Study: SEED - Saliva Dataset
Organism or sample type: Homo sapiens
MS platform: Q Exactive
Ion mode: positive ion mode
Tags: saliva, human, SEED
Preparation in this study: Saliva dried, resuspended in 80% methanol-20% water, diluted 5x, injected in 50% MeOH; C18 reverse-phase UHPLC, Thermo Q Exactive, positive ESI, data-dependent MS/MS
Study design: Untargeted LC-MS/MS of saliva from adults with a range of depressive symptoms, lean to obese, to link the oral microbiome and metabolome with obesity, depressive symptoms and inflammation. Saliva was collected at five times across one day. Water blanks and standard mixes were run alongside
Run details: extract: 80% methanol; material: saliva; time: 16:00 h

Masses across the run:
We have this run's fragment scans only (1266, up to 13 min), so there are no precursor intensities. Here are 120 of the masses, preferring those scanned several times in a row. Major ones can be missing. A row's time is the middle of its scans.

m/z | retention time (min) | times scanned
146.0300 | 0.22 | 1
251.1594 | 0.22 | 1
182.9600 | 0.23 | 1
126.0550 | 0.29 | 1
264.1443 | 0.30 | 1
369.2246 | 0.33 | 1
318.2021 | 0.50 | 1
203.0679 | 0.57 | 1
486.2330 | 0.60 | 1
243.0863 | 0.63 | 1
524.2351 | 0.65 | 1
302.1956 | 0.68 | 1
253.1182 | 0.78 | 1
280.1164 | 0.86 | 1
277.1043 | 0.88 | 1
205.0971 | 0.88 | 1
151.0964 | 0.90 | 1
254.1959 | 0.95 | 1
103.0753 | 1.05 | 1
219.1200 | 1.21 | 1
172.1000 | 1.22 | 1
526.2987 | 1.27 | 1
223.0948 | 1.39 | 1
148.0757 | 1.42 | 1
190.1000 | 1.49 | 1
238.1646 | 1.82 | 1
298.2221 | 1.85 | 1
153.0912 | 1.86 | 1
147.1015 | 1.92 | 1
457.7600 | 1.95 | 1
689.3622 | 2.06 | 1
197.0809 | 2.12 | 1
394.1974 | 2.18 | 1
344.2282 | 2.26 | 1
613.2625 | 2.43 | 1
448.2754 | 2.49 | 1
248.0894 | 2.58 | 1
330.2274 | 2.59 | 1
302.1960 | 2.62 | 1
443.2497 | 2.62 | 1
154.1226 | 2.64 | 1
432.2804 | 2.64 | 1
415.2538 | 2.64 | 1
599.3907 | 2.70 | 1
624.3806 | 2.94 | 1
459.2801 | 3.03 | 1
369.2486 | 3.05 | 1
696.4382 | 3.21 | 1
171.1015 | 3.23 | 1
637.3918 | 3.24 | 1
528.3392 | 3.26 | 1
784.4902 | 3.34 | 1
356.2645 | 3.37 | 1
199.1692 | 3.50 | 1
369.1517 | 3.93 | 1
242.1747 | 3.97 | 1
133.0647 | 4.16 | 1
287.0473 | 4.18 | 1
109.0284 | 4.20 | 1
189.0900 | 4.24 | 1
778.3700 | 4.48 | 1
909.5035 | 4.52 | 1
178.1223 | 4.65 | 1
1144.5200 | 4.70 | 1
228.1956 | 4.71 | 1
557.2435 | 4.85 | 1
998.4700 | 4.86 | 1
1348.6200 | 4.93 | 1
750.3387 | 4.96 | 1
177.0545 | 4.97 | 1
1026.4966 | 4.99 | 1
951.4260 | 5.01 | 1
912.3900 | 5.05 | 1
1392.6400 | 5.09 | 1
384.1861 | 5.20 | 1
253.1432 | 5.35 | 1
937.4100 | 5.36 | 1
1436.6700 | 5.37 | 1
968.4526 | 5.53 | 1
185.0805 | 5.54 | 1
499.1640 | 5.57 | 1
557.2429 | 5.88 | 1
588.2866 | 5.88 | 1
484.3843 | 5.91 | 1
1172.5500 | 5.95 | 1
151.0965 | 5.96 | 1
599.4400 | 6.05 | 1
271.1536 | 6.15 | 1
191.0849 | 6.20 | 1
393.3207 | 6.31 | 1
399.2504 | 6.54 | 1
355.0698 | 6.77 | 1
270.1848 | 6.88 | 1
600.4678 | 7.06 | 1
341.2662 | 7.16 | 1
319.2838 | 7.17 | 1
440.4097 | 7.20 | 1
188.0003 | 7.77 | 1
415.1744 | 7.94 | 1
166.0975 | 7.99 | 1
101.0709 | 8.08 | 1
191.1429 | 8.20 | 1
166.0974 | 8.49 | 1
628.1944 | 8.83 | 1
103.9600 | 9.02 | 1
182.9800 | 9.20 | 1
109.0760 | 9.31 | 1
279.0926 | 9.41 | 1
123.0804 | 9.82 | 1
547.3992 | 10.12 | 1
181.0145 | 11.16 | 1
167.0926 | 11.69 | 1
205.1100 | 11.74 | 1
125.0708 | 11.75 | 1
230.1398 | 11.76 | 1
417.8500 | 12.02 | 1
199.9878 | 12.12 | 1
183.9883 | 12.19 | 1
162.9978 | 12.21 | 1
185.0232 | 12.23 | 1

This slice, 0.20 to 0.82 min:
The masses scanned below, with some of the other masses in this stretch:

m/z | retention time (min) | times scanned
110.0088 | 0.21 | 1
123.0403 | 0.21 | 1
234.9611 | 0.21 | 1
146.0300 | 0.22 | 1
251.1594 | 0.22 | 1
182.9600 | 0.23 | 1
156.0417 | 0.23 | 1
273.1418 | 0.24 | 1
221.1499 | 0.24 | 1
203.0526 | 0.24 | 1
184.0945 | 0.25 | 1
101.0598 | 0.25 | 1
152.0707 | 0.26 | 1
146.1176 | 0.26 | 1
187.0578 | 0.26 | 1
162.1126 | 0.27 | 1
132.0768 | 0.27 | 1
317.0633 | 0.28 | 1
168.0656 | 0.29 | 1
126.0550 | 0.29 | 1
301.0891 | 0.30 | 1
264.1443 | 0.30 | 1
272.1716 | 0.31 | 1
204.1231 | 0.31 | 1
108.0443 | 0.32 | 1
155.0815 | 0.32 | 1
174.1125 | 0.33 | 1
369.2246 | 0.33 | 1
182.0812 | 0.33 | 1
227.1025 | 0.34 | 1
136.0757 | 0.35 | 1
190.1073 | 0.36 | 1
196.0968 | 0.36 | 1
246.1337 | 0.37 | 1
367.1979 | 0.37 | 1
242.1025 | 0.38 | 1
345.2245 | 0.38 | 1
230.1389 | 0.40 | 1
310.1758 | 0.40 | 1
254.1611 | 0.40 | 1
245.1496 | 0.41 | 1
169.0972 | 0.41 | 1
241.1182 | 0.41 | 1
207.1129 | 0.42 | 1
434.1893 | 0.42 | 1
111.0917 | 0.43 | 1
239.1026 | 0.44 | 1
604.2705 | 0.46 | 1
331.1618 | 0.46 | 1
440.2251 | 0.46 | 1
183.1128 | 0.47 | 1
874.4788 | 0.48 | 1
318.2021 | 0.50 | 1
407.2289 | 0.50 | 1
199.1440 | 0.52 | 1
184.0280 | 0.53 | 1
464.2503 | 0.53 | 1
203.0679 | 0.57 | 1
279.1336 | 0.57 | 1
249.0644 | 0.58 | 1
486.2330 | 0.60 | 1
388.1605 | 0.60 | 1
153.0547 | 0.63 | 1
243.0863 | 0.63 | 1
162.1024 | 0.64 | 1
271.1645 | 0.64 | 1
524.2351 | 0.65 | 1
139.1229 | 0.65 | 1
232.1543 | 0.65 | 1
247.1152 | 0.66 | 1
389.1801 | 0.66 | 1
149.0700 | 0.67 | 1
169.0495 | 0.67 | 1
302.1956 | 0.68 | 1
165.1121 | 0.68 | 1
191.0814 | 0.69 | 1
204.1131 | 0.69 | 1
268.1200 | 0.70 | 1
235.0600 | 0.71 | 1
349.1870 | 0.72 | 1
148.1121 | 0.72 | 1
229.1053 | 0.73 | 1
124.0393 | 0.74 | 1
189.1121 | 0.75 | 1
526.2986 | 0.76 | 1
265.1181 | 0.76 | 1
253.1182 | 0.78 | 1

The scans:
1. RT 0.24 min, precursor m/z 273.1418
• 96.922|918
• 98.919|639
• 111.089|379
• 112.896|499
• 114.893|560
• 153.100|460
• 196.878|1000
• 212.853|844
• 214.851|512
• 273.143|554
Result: Ion formula probably C10H22N2NaO5+. This ion alone may not settle the call. Some main peaks are unassigned, so the spectrum may be mixed.

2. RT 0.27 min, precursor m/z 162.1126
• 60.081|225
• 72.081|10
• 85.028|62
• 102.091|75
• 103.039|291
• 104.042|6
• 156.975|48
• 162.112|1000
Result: Ion formula C7H16NO3+; adduct and structure open. Estimated probability 1.00.
Peak assignments: 60.081: C3H10N+; 85.028: C4H5O2+; 102.091: C5H12NO+ loss of C2H4O2; 103.039: C4H7O3+ loss of C3H9N; 162.112: C7H16NO3+ (precursor)

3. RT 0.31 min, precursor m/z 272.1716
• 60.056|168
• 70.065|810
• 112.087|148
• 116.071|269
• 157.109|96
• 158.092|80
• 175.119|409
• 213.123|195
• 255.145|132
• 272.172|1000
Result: Level 2: Prolylarginine | C11H21N5O3 | [M+H]+ | N=C(N)NCCCC(NC(=O)C1CCCN1)C(=O)O. Belongs to Organic acids and derivatives / Carboxylic acids and derivatives.
Peak assignments: 70.065: C4H8N+ pyrrolinium (proline/pyrrolidine immonium); 112.087: C5H10N3+; 116.071: C5H10NO2+; 157.109: C6H13N4O+; 158.092: C6H12N3O2+ (piece *C(CCCNC(=N)N)C(=O)O); 175.119: C6H15N4O2+ (piece *NC(CCCNC(=N)N)C(=O)O); 213.123: C10H17N2O3+ (piece *CCCC(NC(=O)C1CCCN1)C(=O)O); 255.145: C11H19N4O3+ loss of NH3; 272.172: C11H22N5O3+ (precursor)

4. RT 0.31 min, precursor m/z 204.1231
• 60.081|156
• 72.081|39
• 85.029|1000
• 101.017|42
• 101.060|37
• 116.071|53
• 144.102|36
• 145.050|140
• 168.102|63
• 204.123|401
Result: Ion formula C9H18NO4+; adduct and structure open. Estimated probability 1.00.
Peak assignments: 60.081: C3H10N+; 85.029: C4H5O2+; 116.071: C5H10NO2+ loss of C4H8O2; 145.050: C6H9O4+ loss of C3H9N; 168.102: C9H14NO2+ loss of 2 H2O; 204.123: C9H18NO4+ (precursor)

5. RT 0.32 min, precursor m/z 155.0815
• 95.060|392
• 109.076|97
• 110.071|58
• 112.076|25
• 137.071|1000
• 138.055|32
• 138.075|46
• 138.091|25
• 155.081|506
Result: Ion formula C7H11N2O2+; adduct and structure open. Estimated probability 1.00.
Peak assignments: 95.060: C5H7N2+ loss of C2H4O2; 109.076: C6H9N2+ loss of CH2O2; 137.071: C7H9N2O+ loss of H2O; 155.081: C7H11N2O2+ (precursor)

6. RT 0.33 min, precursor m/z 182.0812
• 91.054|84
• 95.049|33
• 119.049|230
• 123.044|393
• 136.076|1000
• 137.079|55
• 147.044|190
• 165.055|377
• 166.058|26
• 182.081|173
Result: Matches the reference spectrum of Tyrosine. Formula C9H11NO3, ion [M+H]+, structure NC(Cc1ccc(O)cc1)C(=O)O. A positional isomer or stereoisomer could give the same spectrum. (Organic acids and derivatives / Carboxylic acids and derivatives).
Peak assignments: 91.054: C7H7+ loss of C2H5NO3; 95.049: C6H7O+ loss of C3H5NO2; 119.049: C8H7O+ loss of CH5NO2; 123.044: C7H7O2+ loss of C2H5NO; 136.076: C8H10NO+ loss of CH2O2; 147.044: C9H7O2+ loss of H2O + NH3; 165.055: C9H9O3+ loss of NH3; 182.081: C9H12NO3+ (precursor)

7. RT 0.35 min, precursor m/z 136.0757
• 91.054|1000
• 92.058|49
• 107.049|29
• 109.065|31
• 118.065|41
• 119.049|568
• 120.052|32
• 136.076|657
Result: Ion formula C8H10NO+; adduct and structure open. May be an in-source fragment. Estimated probability 1.00.
Peak assignments: 91.054: C7H7+ loss of CH3NO; 118.065: C8H8N+ loss of H2O; 119.049: C8H7O+ loss of NH3; 136.076: C8H10NO+ (precursor)

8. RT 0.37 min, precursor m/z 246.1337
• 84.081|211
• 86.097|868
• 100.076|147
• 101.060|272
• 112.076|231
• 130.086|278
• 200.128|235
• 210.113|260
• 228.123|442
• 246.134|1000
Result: Ion formula C11H20NO5+; adduct and structure open. Estimated probability 0.99.
Peak assignments: 84.081: C5H10N+; 86.097: C5H12N+; 100.076: C5H10NO+; 101.060: C5H9O2+; 112.076: C6H10NO+; 130.086: C6H12NO2+; 200.128: C10H18NO3+ loss of CH2O2; 210.113: C11H16NO3+ loss of 2 H2O; 228.123: C11H18NO4+ loss of H2O; 246.134: C11H20NO5+ (precursor)

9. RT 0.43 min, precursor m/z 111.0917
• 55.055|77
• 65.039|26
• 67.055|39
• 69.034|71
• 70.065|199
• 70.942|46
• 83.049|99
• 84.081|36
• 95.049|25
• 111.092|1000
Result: Ion formula C6H11N2+; adduct and structure open. Estimated probability 1.00.
Peak assignments: 55.055: C4H7+ loss of C2H4N2; 65.039: C5H5+ loss of CH6N2; 67.055: C5H7+ loss of CH4N2; 70.065: C4H8N+ loss of C2H3N; 84.081: C5H10N+ loss of HCN; 111.092: C6H11N2+ (precursor)

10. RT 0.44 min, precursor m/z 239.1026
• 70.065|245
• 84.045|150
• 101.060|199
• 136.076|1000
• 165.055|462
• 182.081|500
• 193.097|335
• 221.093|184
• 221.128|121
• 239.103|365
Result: Tentative: Gly-Tyr (C11H14N2O4, [M+H]+), NCC(=O)NC(Cc1ccc(O)cc1)C(=O)O, or a close isomer. Belongs to Carboxylic acids and derivatives.
Peak assignments: 70.065: C4H8N+; 136.076: C8H10NO+; 165.055: C9H9O3+ loss of C2H6N2O; 182.081: C9H12NO3+ loss of C2H3NO; 193.097: C10H13N2O2+ loss of CH2O2; 239.103: C11H15N2O4+ (precursor)

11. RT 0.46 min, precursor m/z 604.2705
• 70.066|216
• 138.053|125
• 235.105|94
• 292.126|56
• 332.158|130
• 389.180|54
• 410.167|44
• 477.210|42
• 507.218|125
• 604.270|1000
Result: C25H39N7NaO9+; most likely C25H39N7O9 as [M+Na]+. No structure assigned. Estimated probability 0.82. Likely class: Polypeptides. This ion alone may not settle the call.
Peak assignments: 70.066: C4H8N+; 235.105: C10H16N2NaO3+; 604.270: C25H39N7NaO9+ (precursor)

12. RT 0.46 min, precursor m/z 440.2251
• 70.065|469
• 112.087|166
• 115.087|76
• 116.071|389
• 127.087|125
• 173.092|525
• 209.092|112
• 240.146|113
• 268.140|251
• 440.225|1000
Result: C18H30N7O6+; most likely C18H29N7O6 as [M+H]+. No structure assigned. Estimated probability 1.00. Likely class: Polypeptides.
Candidates for C18H29N7O6 [M+H]+, with the chance of each: 0.21 N=C(N)NCCCC(NC(=O)C1CCC(=O)N1)C(=O)NCC(=O)N1CCCC1C(=O)O (in silico); 0.79 something else
Peak assignments: 70.065: C4H8N+; 112.087: C5H10N3+; 115.087: C5H11N2O+; 116.071: C5H10NO2+; 127.087: C6H11N2O+; 173.092: C7H13N2O3+; 209.092: C10H13N2O3+; 240.146: C10H18N5O2+; 268.140: C11H18N5O3+; 440.225: C18H30N7O6+ (precursor)

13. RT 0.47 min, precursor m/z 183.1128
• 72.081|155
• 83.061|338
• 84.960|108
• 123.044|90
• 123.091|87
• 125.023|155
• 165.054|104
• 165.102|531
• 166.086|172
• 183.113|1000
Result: C9H15N2O2+; most likely C9H14N2O2 as [M+H]+. No structure assigned. Estimated probability 0.74.
Peak assignments: 72.081: C4H10N+; 83.061: C4H7N2+; 123.044: C7H7O2+ loss of C2H8N2; 123.091: C7H11N2+ loss of C2H4O2; 165.102: C9H13N2O+ loss of H2O; 166.086: C9H12NO2+ loss of NH3; 183.113: C9H15N2O2+ (precursor)

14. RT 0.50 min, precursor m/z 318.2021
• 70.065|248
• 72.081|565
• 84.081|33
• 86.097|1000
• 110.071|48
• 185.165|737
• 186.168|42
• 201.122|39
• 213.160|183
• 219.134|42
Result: C14H28N3O5+; most likely C14H27N3O5 as [M+H]+. No structure assigned. Estimated probability 0.99. Likely class: Polypeptides.
Candidates for C14H27N3O5 [M+H]+, with the chance of each: 0.13 Val-Ile-Ser, CCC(C)C(NC(=O)C(N)C(C)C)C(=O)NC(CO)C(=O)O; 0.06 Val-Leu-Ser, CC(C)CC(NC(=O)C(N)C(C)C)C(=O)NC(CO)C(=O)O; 0.06 Ile-Val-Ser, CCC(C)C(N)C(=O)NC(C(=O)NC(CO)C(=O)O)C(C)C; 0.03 Leu-Val-Ser, CC(C)CC(N)C(=O)NC(C(=O)NC(CO)C(=O)O)C(C)C; 0.72 something else
Peak assignments: 70.065: C4H8N+; 72.081: C4H10N+; 86.097: C5H12N+; 110.071: C5H8N3+; 185.165: C10H21N2O+; 213.160: C11H21N2O2+; 219.134: C9H19N2O4+ loss of C5H9NO

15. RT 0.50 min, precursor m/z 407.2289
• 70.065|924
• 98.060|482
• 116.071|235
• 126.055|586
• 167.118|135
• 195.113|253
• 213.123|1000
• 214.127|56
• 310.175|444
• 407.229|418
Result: C20H31N4O5+; most likely C20H30N4O5 as [M+H]+. No structure assigned. Estimated probability 0.98.
Candidates for C20H30N4O5 [M+H]+, with the chance of each: 0.22 O=C(O)C1CCCN1C(=O)C1CCCN1C(=O)C1CCCN1C(=O)C1CCCN1 (in silico); 0.04 O=C(OC(=O)C1CCCN1C(=O)C1CCCN1)C1CCCN1C(=O)C1CCCN1; 0.74 something else
Peak assignments: 70.065: C4H8N+; 98.060: C5H8NO+; 116.071: C5H10NO2+; 126.055: C6H8NO2+; 167.118: C9H15N2O+; 195.113: C10H15N2O2+; 213.123: C10H17N2O3+; 310.175: C15H24N3O4+ loss of C5H7NO; 407.229: C20H31N4O5+ (precursor)

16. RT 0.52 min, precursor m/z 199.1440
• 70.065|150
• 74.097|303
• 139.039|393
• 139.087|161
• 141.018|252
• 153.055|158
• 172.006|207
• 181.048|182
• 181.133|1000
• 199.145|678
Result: Ion formula C10H19N2O2+; adduct and structure open. Estimated probability 0.98.
Peak assignments: 70.065: C4H8N+; 74.097: C4H12N+; 139.087: C7H11N2O+ loss of C3H8O; 181.133: C10H17N2O+ loss of H2O; 199.145: C10H19N2O2+ (precursor)

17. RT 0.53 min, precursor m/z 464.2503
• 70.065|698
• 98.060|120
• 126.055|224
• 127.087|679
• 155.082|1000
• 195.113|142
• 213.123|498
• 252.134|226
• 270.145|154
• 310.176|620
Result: [M+H]+ of C22H33N5O6; probably NCC(=O)N1CCCC1C(=O)N1CCCC1C(=O)N1CCCC1C(=O)N1CCCC1C(=O)O or a near isomer. Estimated probability 0.75. Likely class: Polypeptides.
Peak assignments: 70.065: C4H8N+; 98.060: C5H8NO+; 126.055: C6H8NO2+; 127.087: C6H11N2O+; 155.082: C7H11N2O2+; 195.113: C10H15N2O2+; 213.123: C10H17N2O3+; 252.134: C12H18N3O3+; 270.145: C12H20N3O4+; 310.176: C15H24N3O4+

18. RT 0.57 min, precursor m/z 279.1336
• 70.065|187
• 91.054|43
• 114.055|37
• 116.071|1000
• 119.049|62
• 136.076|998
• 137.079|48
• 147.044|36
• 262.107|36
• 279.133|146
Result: [M+H]+, C14H18N2O4, NC(Cc1ccc(O)cc1)C(=O)N1CCCC1C(=O)O, tyrosyl-proline [level 2]. Belongs to Organic acids and derivatives > Carboxylic acids and derivatives.
Peak assignments: 70.065: C4H8N+ pyrrolinium (proline/pyrrolidine immonium); 91.054: C7H7+ benzyl/tropylium; 114.055: C5H8NO2+ (piece *N1CCCC1C(=O)O); 116.071: C5H10NO2+ (piece *N1CCCC1C(=O)O); 119.049: C8H7O+; 136.076: C8H10NO+ tyrosine immonium; 147.044: C9H7O2+; 262.107: C14H16NO4+ loss of NH3; 279.133: C14H19N2O4+ (precursor)

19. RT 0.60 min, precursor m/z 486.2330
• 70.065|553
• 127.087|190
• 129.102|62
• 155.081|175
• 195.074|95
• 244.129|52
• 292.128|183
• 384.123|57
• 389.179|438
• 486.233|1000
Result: Elutes with scan 17, and together they fit one molecule, C22H33N5O6, as [M+H]+ there and [M+Na]+ here. That would make the ion C22H33N5NaO6+.
Candidates for C22H33N5O6 [M+Na]+, with the chance of each: 0.43 NCC(=O)N1CCCC1C(=O)N1CCCC1C(=O)N1CCCC1C(=O)N1CCCC1C(=O)O; 0.57 something else
Peak assignments: 70.065: C4H8N+; 127.087: C6H11N2O+; 129.102: C6H13N2O+; 155.081: C7H11N2O2+; 195.074: C7H12N2NaO3+; 244.129: C10H18N3O4+; 389.179: C17H26N4NaO5+ loss of C5H7NO; 486.233: C22H33N5NaO6+ (precursor)

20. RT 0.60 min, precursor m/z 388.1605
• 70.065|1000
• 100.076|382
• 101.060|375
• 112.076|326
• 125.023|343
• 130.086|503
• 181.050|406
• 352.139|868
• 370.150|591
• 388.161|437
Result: Ion formula probably C17H26NO9+. Estimated probability 0.78.
Peak assignments: 70.065: C4H8N+; 100.076: C5H10NO+; 101.060: C5H9O2+; 112.076: C6H10NO+; 125.023: C6H5O3+; 130.086: C6H12NO2+; 181.050: C9H9O4+; 352.139: C17H22NO7+ loss of 2 H2O; 370.150: C17H24NO8+ loss of H2O; 388.161: C17H26NO9+ (precursor)

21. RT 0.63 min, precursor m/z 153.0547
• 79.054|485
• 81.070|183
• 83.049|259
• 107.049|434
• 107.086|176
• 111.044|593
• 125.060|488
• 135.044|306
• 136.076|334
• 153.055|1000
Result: Ion formula C8H9O3+; adduct and structure open. Estimated probability 1.00.
Peak assignments: 79.054: C6H7+ loss of C2H2O3; 81.070: C6H9+ loss of C2O3; 83.049: C5H7O+ loss of C3H2O2; 107.049: C7H7O+ loss of CH2O2; 111.044: C6H7O2+ loss of C2H2O; 125.060: C7H9O2+ loss of CO; 135.044: C8H7O2+ loss of H2O; 153.055: C8H9O3+ (precursor)

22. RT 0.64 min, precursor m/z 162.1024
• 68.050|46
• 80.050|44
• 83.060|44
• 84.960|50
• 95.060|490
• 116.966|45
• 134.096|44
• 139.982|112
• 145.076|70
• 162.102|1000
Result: Ion formula C9H12N3+; adduct and structure open. Estimated probability 0.99.
Peak assignments: 68.050: C4H6N+ loss of C5H6N2; 80.050: C5H6N+ loss of C4H6N2; 83.060: C4H7N2+ loss of C5H5N; 95.060: C5H7N2+ loss of C4H5N; 145.076: C9H9N2+ loss of NH3; 162.102: C9H12N3+ (precursor)

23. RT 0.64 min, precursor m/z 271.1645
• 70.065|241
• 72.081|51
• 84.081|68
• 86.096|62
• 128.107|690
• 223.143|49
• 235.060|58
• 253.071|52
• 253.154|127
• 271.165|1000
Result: Ion formula probably C13H23N2O4+. Estimated probability 0.70. Likely class: Carboxylic acids and derivatives.
Peak assignments: 70.065: C4H8N+; 72.081: C4H10N+; 84.081: C5H10N+; 86.096: C5H12N+; 128.107: C7H14NO+; 223.143: C12H19N2O2+ loss of CH4O2; 253.154: C13H21N2O3+ loss of H2O; 271.165: C13H23N2O4+ (precursor)

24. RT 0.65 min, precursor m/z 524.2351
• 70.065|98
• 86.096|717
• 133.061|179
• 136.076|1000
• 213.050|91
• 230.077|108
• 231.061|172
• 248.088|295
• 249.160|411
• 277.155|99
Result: C23H34N5O9+; most likely C23H33N5O9 as [M+H]+. No structure assigned. Estimated probability 0.98. Likely class: Polypeptides.
Peak assignments: 70.065: C4H8N+; 86.096: C5H12N+; 133.061: C4H9N2O3+; 136.076: C8H10NO+; 213.050: C8H9N2O5+; 230.077: C8H12N3O5+; 231.061: C8H11N2O6+; 248.088: C8H14N3O6+; 249.160: C14H21N2O2+; 277.155: C15H21N2O3+

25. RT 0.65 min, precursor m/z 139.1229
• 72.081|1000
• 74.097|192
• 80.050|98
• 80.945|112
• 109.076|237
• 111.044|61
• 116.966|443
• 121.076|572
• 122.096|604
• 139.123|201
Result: Ion formula C8H15N2+; adduct and structure open. Estimated probability 0.99.
Peak assignments: 72.081: C4H10N+ loss of C4H5N; 74.097: C4H12N+ loss of C4H3N; 80.050: C5H6N+ loss of C3H9N; 109.076: C6H9N2+ loss of C2H6; 122.096: C8H12N+ loss of NH3; 139.123: C8H15N2+ (precursor)

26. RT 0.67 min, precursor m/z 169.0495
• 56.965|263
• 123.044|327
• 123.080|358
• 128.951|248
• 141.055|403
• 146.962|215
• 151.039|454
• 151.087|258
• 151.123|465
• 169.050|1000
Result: Ion formula C8H9O4+; adduct and structure open.

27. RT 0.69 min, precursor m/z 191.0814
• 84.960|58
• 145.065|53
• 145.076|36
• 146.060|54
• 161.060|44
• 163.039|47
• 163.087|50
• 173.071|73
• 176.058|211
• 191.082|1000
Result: Ion formula C10H11N2O2+; adduct and structure open. Estimated probability 0.98.
Candidates for C10H10N2O2 [M+H]+, with the chance of each: 0.06 5,8-diaminonaphthalene-1,4-diol, Nc1ccc(N)c2c(O)ccc(O)c12; 0.05 2,5-bis(aziridin-1-yl)-1,4-benzoquinone, O=C1C=C(N2CC2)C(=O)C=C1N1CC1; 0.89 something else
Peak assignments: 145.076: C9H9N2+ loss of CH2O2; 146.060: C9H8NO+ loss of CH3NO; 163.087: C9H11N2O+ loss of CO; 173.071: C10H9N2O+ loss of H2O; 176.058: C9H8N2O2+•; 191.082: C10H11N2O2+ (precursor)

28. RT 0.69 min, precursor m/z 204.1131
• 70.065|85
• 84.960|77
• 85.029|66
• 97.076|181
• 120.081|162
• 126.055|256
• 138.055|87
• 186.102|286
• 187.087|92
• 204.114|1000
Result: Ion formula probably C11H14N3O+. Estimated probability 0.81.
Peak assignments: 70.065: C4H8N+; 97.076: C5H9N2+; 120.081: C8H10N+ loss of C3H4N2O; 186.102: C11H12N3+ loss of H2O; 187.087: C11H11N2O+ loss of NH3; 204.114: C11H14N3O+ (precursor)

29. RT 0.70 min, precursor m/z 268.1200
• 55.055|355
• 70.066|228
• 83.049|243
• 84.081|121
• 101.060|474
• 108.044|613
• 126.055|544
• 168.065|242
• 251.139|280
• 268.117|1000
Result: Small ions: 126.055 C6H8NO2+, 108.044 C6H6NO+, 101.060 C5H9O2+, 84.081 C5H10N+, 83.049 C5H7O+, 70.066 C4H8N+, 55.055 C4H7+. No confident formula. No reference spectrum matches.

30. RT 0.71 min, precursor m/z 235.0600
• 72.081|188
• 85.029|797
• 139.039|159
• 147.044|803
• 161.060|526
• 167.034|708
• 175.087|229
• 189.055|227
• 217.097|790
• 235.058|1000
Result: Mass differences fit CH2O2 to 189.055, C2H2O3 to 161.060. Small ions: 139.039 C7H7O3+, 85.029 C4H5O2+, 72.081 C4H10N+. No confident formula. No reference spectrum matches.

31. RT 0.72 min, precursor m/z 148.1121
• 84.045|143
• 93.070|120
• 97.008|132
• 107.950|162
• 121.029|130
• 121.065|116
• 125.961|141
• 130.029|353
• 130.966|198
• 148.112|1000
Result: Ion formula probably C10H14N+. This spectrum alone may not be enough to confirm it.

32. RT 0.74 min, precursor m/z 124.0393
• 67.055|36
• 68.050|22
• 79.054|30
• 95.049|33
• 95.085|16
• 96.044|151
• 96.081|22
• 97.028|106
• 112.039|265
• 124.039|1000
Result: Ion formula C6H6NO2+; adduct and structure open. Estimated probability 1.00.
Peak assignments: 68.050: C4H6N+ loss of C2O2; 96.044: C5H6NO+ loss of CO; 97.028: C5H5O2+ loss of HCN; 124.039: C6H6NO2+ (precursor)

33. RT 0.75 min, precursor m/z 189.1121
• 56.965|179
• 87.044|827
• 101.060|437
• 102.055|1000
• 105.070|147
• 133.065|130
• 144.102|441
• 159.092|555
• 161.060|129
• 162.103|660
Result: Mass differences fit HCN to 162.103. Small ions: 162.103 C9H12N3+, 159.092 C10H11N2+, 101.060 C5H9O2+, 87.044 C4H7O2+. No confident formula. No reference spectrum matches.

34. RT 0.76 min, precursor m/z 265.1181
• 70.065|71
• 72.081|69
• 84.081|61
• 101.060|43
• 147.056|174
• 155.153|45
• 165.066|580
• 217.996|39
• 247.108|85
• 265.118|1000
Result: Ion formula C13H17N2O4+; adduct and structure open. Estimated probability 0.95.
Peak assignments: 70.065: C4H8N+; 72.081: C4H10N+; 84.081: C5H10N+; 101.060: C5H9O2+; 147.056: C8H7N2O+; 165.066: C8H9N2O2+; 247.108: C13H15N2O3+ loss of H2O; 265.118: C13H17N2O4+ (precursor)

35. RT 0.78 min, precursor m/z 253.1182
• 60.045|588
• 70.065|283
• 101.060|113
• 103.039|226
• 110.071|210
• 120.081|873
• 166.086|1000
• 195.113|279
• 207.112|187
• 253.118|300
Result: Level 3: C12H16N2O4 | [M+H]+ | Ser-phe or isomer | NC(CO)C(=O)NC(Cc1ccccc1)C(=O)O. (Carboxylic acids and derivatives).
Peak assignments: 60.045: C2H6NO+; 70.065: C4H8N+; 120.081: C8H10N+; 166.086: C9H12NO2+ loss of C3H5NO2; 195.113: C10H15N2O2+ loss of C2H2O2; 207.112: C11H15N2O2+ loss of CH2O2; 253.118: C12H17N2O4+ (precursor)

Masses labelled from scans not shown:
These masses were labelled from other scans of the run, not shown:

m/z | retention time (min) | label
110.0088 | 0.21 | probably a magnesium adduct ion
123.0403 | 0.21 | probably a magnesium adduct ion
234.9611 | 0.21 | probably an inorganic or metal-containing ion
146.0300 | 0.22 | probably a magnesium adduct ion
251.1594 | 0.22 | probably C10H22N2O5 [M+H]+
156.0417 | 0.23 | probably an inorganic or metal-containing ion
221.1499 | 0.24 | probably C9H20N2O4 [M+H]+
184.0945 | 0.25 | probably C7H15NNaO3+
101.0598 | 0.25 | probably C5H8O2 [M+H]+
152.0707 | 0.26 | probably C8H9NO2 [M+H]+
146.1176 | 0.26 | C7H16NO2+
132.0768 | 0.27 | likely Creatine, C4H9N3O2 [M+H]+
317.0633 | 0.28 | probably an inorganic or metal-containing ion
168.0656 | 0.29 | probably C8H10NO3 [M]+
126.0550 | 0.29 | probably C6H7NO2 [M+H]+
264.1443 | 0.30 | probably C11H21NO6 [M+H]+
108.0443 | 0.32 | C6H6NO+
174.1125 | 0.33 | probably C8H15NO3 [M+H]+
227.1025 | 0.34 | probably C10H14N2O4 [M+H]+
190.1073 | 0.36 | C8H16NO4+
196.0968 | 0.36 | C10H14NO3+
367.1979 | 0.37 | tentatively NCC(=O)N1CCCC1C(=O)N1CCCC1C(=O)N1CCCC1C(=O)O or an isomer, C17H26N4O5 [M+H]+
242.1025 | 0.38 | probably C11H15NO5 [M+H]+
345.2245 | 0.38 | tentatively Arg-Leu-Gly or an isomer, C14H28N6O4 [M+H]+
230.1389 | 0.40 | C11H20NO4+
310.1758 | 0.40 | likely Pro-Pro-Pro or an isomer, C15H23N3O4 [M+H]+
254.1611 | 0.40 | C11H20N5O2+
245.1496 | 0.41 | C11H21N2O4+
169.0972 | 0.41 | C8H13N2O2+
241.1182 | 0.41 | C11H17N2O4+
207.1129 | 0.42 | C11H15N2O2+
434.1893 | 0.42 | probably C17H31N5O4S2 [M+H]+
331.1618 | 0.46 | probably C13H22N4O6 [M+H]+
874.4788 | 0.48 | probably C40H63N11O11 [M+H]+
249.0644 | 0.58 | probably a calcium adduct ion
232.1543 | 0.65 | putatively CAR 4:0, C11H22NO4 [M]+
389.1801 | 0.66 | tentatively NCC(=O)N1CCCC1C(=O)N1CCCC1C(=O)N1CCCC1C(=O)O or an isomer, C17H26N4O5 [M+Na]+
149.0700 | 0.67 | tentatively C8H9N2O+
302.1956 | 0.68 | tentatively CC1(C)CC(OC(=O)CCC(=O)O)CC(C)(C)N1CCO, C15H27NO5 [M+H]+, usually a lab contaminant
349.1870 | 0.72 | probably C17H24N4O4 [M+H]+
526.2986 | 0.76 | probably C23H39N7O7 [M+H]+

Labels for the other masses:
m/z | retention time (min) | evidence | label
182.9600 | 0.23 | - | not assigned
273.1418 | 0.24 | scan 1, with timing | probably [M+Na]+ of the molecule that gives 251.1594 (C10H22N2O5)
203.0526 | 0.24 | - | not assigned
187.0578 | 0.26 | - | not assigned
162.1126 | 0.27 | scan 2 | C7H16NO3+
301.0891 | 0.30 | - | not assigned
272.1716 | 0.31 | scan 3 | putatively Prolylarginine, C11H21N5O3 [M+H]+
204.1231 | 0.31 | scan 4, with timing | probably [M+H-NH3]+ of the molecule that gives 221.1499 (C9H20N2O4)
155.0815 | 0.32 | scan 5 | C7H11N2O2+
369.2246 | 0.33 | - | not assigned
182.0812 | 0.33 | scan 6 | putatively Tyrosine, C9H11NO3 [M+H]+
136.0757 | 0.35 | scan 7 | C8H10NO+
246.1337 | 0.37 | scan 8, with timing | probably [M+H-H2O]+ of the molecule that gives 264.1443 (C11H21NO6)
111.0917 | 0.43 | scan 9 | C6H11N2+
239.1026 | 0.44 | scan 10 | tentatively Gly-Tyr or an isomer, C11H14N2O4 [M+H]+
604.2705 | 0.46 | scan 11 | probably C25H39N7O9 [M+Na]+
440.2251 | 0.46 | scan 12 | probably C18H29N7O6 [M+H]+
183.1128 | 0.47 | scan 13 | probably C9H14N2O2 [M+H]+
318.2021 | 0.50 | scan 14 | probably C14H27N3O5 [M+H]+
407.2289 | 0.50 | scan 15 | probably C20H30N4O5 [M+H]+
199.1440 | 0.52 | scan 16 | C10H19N2O2+
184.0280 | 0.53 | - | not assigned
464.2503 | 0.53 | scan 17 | likely NCC(=O)N1CCCC1C(=O)N1CCCC1C(=O)N1CCCC1C(=O)N1CCCC1C(=O)O or an isomer, C22H33N5O6 [M+H]+
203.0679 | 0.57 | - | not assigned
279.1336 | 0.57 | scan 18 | putatively tyrosyl-proline, C14H18N2O4 [M+H]+
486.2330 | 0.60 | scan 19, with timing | probably [M+Na]+ of the molecule that gives 464.2503 (C22H33N5O6)
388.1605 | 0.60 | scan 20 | tentatively C17H26NO9+
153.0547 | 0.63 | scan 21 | C8H9O3+
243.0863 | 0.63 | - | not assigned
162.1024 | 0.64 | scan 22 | C9H12N3+
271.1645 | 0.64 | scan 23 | tentatively C13H23N2O4+
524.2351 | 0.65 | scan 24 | probably C23H33N5O9 [M+H]+
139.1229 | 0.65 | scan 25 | C8H15N2+
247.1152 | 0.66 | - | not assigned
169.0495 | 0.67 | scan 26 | probably C8H9O4+
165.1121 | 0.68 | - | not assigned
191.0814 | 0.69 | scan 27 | C10H11N2O2+
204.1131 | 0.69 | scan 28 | tentatively C11H14N3O+
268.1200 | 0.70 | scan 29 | not assigned
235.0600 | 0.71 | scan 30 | not assigned
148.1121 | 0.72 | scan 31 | tentatively C10H14N+
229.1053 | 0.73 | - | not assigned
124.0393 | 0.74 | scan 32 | C6H6NO2+
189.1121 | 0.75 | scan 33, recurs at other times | not assigned (perhaps background, or a peak's tail)
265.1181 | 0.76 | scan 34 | C13H17N2O4+
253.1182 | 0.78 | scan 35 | tentatively Ser-phe or an isomer, C12H16N2O4 [M+H]+

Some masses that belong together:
- At 0.22 min, 2 masses probably come from one molecule, C10H22N2O5: 251.1594 [M+H]+ and 273.1418 [M+Na]+.
- At 0.24 min, 2 masses probably come from one molecule, C9H20N2O4: 221.1499 [M+H]+ and 204.1231 [M+H-NH3]+.
- At 0.30 min, 2 masses probably come from one molecule, C11H21NO6: 264.1443 [M+H]+ and 246.1337 [M+H-H2O]+.
- At 0.53 min, 2 masses probably come from one molecule, likely NCC(=O)N1CCCC1C(=O)N1CCCC1C(=O)N1CCCC1C(=O)N1CCCC1C(=O)O or an isomer (C22H33N5O6): 464.2503 [M+H]+ and 486.2330 [M+Na]+.